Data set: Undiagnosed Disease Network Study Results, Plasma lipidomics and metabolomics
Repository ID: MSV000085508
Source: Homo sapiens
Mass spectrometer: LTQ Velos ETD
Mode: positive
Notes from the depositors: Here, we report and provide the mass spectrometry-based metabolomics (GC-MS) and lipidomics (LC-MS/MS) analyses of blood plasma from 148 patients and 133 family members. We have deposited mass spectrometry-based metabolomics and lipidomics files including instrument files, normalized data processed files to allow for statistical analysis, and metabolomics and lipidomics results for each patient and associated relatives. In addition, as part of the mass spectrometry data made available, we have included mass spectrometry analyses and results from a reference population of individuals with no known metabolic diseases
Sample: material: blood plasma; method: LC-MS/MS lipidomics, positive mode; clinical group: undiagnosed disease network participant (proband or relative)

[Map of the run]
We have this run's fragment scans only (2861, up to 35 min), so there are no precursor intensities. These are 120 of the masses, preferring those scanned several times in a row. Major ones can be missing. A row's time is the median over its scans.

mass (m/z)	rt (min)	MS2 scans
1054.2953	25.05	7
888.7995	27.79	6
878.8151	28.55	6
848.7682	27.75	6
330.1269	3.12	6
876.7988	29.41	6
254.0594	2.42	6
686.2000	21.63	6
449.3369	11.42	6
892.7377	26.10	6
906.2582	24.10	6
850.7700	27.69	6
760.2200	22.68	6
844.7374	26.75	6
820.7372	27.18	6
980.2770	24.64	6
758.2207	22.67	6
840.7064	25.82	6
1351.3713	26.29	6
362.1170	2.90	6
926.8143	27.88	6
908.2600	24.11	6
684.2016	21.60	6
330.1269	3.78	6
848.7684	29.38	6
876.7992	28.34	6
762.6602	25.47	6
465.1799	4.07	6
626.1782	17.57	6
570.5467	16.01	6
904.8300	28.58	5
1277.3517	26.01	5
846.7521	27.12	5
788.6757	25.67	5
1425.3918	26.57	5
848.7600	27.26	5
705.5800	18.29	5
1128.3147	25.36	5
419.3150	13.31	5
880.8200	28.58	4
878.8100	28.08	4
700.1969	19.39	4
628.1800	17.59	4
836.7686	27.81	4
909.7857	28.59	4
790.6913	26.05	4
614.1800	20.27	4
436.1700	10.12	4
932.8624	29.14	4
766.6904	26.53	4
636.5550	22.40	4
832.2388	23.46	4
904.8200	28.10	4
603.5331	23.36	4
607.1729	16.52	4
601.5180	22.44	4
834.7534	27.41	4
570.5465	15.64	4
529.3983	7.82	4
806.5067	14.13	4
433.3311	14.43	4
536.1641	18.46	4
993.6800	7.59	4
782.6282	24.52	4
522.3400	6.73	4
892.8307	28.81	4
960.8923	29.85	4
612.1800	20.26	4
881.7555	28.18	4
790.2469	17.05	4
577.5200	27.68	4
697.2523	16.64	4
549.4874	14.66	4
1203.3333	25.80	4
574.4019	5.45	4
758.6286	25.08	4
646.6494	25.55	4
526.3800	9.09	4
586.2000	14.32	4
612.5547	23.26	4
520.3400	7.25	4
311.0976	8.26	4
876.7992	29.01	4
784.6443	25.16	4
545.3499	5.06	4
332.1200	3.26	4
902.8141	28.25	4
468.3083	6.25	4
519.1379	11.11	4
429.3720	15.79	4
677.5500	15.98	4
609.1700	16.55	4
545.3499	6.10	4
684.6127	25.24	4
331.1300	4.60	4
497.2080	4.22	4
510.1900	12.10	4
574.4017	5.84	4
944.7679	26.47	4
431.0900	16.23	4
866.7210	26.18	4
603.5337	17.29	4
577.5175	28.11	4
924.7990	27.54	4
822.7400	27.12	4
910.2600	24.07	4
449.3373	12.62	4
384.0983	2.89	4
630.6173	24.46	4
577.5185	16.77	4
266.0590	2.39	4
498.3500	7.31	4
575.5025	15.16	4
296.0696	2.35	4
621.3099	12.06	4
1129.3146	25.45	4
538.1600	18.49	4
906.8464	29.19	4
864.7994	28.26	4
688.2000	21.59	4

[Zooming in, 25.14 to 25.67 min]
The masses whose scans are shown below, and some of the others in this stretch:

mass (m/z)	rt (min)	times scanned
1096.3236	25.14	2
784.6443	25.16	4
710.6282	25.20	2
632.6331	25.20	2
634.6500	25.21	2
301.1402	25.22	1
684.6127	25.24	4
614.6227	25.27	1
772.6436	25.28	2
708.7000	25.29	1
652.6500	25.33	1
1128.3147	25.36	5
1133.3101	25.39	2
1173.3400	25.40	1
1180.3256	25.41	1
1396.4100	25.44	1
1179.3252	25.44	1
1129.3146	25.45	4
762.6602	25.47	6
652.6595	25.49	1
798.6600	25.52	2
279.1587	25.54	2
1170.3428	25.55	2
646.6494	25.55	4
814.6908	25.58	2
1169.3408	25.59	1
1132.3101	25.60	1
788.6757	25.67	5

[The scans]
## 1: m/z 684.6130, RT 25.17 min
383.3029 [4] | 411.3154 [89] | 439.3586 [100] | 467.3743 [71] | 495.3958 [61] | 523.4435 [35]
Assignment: Best ion formula, uncertain: C41H82NO6+. A better scan would help confirm this. Some main peaks are unassigned, so the spectrum may be mixed.

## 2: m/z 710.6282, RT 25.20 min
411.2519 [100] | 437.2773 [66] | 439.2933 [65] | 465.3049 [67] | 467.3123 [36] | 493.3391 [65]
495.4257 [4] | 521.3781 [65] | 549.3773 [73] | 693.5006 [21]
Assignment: Composition C43H84NO6+; not identified further. A better scan would help confirm this. Some main peaks are unassigned, so the spectrum may be mixed.

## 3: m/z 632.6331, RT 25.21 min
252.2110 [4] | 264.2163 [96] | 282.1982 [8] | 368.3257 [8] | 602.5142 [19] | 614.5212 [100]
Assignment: Composition C42H82NO2+; not identified further. A better scan would help confirm this. Some main peaks are unassigned, so the spectrum may be mixed.

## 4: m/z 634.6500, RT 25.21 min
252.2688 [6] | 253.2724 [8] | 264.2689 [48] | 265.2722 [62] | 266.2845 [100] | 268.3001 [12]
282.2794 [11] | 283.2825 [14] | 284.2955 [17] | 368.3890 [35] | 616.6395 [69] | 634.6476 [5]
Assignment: Composition C42H84NO2+; not identified further. Estimated probability 1.00.
Peak assignments:
634.6476 C42H84NO2+ precursor
616.6395 C42H82NO+ loss of H2O
368.3890 C24H50NO+
284.2955 C18H38NO+
282.2794 C18H36NO+
268.3001 C18H38N+
266.2845 C18H36N+
264.2689 C18H34N+
252.2688 C17H34N+

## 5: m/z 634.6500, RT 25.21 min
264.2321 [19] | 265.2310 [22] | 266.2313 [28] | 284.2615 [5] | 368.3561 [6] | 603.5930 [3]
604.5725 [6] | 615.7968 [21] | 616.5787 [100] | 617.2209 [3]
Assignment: Composition C42H84NO2+; not identified further. A better scan would help confirm this. Some main peaks are unassigned, so the spectrum may be mixed.

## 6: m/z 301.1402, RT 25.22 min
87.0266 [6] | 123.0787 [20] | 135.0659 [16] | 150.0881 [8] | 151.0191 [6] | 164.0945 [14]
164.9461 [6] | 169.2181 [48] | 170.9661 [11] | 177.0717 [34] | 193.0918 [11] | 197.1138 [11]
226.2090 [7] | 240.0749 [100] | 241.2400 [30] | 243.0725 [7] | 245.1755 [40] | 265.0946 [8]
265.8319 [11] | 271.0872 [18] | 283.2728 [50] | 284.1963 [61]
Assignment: Composition C16H22NaO4+; not identified further. Another ion of the same compound would help confirm this.

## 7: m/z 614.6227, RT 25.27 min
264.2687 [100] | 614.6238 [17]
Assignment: Tentatively the lipid Cer 42:1;O2 (C42H83NO3, [M+H-2H2O]+). Estimated probability 0.59.
Peak assignments:
614.6238 C42H80NO+ precursor
264.2687 C18H34N+

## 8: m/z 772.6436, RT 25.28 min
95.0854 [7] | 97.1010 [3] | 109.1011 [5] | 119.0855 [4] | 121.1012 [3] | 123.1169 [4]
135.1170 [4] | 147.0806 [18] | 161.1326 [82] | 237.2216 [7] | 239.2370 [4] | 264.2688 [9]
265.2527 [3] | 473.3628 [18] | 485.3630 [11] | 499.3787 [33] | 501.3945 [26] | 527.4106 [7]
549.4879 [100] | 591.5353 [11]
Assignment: Best ion formula, uncertain: C48H86NO6+.
Peak assignments:
591.5353 C38H71O4+ loss of C10H15NO2
549.4879 C35H65O4+
527.4106 C34H55O4+
501.3945 C32H53O4+
499.3787 C32H51O4+
485.3630 C31H49O4+
473.3628 C30H49O4+
264.2688 C18H34N+
239.2370 C16H31O+
237.2216 C16H29O+
161.1326 C12H17+
147.0806 C10H11O+
109.1011 C8H13+
95.0854 C7H11+

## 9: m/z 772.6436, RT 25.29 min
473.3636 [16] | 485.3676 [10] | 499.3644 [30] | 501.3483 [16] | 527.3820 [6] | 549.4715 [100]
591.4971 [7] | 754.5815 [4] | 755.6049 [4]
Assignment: Best ion formula, uncertain: C48H86NO6+. A better scan would help confirm this.

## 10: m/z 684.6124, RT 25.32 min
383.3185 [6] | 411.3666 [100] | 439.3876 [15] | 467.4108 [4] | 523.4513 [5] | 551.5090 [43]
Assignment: Best ion formula, uncertain: C41H82NO6+.

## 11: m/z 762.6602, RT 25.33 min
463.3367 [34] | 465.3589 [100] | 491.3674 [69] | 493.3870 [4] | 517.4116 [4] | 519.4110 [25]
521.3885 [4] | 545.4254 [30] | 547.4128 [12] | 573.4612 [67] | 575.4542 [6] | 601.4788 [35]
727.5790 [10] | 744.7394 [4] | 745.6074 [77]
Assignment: Composition C47H88NO6+; not identified further. A better scan would help confirm this. Some main peaks are unassigned, so the spectrum may be mixed.

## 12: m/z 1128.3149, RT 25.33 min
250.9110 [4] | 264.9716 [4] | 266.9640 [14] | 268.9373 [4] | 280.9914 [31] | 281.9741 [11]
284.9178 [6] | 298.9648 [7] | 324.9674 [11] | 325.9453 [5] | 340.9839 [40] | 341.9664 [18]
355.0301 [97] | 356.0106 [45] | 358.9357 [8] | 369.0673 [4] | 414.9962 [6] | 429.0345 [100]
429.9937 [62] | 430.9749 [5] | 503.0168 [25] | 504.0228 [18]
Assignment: Likely siloxane background ion. A better scan would help confirm this. Estimated probability 0.93.

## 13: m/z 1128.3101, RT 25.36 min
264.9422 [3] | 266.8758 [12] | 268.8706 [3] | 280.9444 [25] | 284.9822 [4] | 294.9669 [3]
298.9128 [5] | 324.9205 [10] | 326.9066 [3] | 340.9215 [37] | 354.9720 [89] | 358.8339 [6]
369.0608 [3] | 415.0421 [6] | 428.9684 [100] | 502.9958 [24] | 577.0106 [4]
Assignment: Likely siloxane background ion. A better scan would help confirm this. Estimated probability 0.93.

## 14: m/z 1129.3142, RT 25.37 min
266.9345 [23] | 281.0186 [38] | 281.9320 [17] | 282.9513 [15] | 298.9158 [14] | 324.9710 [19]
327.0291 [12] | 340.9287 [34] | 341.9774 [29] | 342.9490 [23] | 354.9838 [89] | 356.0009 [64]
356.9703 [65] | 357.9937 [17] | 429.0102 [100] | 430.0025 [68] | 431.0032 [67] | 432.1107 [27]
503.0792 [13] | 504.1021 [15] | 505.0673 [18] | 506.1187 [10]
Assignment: Likely siloxane background ion. A better scan would help confirm this. Estimated probability 0.93.

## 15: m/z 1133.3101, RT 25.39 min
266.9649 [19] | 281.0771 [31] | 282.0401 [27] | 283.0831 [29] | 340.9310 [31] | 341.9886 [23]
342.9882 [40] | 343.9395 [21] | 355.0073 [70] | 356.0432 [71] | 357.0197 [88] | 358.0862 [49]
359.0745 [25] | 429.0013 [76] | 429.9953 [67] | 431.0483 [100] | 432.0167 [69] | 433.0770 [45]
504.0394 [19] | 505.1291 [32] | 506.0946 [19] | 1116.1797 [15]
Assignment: Likely siloxane background ion. A better scan would help confirm this. Estimated probability 0.93.

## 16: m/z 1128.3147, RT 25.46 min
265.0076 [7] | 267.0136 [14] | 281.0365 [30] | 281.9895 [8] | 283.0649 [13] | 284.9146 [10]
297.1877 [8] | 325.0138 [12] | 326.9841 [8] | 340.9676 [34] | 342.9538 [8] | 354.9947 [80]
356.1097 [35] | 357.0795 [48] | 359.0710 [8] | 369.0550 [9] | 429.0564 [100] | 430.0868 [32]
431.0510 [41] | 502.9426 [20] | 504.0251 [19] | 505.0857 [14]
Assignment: Likely siloxane background ion. A better scan would help confirm this. Estimated probability 0.93.

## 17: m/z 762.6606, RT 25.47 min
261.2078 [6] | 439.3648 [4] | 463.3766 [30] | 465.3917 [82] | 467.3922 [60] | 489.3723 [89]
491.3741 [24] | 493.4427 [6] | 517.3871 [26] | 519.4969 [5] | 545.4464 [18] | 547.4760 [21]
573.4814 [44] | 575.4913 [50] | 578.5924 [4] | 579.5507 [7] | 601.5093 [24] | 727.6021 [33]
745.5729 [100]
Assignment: Composition C47H88NO6+; not identified further. A better scan would help confirm this. Some main peaks are unassigned, so the spectrum may be mixed.

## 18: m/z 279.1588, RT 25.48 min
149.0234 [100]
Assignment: Ion C16H23O4+, likely [M+H]+ of C16H22O4; structure open. Estimated probability 0.86. Likely class: Benzene and substituted derivatives.
Peak assignments:
149.0234 C8H5O3+ loss of C8H18O
Ranked candidates for C16H22O4 [M+H]+:
Diisobutyl phthalate, CC(C)COC(=O)c1ccccc1C(=O)OCC(C)C 0.29
Dibutyl phthalate, CCCCOC(=O)c1ccccc1C(=O)OCCCC 0.07
Octyl hydrogen phthalate, CCCCCCCCOC(=O)c1ccccc1C(=O)O 0.07
2-Methyl butyl propyl phthalate, CCCOC(=O)c1ccccc1C(=O)OCC(C)CC 0.03
not listed 0.54

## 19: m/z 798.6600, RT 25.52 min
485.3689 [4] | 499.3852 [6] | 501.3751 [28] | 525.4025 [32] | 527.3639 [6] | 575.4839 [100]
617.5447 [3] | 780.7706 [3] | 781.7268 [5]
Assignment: Composition C50H88NO6+; not identified further. A better scan would help confirm this. Some main peaks are unassigned, so the spectrum may be mixed.

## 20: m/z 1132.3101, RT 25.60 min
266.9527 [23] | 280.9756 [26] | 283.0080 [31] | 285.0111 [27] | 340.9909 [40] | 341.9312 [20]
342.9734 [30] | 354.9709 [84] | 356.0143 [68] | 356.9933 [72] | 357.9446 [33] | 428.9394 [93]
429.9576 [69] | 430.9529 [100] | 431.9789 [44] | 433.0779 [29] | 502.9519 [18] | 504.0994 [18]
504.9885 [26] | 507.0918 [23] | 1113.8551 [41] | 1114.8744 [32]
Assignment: Likely siloxane background ion. A better scan would help confirm this. Estimated probability 0.93.

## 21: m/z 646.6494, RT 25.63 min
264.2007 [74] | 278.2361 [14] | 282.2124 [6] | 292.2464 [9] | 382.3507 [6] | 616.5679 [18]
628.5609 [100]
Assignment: Composition C43H84NO2+; not identified further. A better scan would help confirm this. Some main peaks are unassigned, so the spectrum may be mixed.

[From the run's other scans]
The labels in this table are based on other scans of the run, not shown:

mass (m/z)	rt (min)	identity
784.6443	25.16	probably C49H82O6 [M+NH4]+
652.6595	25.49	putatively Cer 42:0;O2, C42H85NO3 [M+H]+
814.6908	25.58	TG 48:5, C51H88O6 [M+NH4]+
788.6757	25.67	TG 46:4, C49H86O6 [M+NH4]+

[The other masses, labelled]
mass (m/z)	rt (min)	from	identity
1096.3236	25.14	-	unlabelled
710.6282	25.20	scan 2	probably C43H84NO6+ (the spectrum may be mixed)
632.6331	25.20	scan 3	probably C42H82NO2+ (the spectrum may be mixed)
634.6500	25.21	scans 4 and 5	C42H84NO2+
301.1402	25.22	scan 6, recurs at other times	probably C16H22NaO4+ (perhaps background, or a peak's tail)
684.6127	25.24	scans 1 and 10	tentatively C41H82NO6+ (the spectrum may be mixed)
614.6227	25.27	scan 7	tentatively Cer 42:1;O2, C42H83NO3 [M+H-2H2O]+
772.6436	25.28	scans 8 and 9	tentatively C48H86NO6+
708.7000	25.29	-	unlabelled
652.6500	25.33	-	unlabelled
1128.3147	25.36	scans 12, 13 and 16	probably a siloxane background ion
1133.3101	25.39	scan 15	probably a siloxane background ion
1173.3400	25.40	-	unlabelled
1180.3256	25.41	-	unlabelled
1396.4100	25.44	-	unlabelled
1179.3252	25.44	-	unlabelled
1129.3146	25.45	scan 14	probably a siloxane background ion
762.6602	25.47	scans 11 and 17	probably C47H88NO6+ (the spectrum may be mixed)
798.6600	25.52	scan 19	probably C50H88NO6+ (the spectrum may be mixed)
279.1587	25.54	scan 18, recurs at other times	probably C16H22O4 [M+H]+ (perhaps background, or a peak's tail)
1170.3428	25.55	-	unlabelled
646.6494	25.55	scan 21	probably C43H84NO2+ (the spectrum may be mixed)
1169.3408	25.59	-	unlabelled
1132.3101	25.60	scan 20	probably a siloxane background ion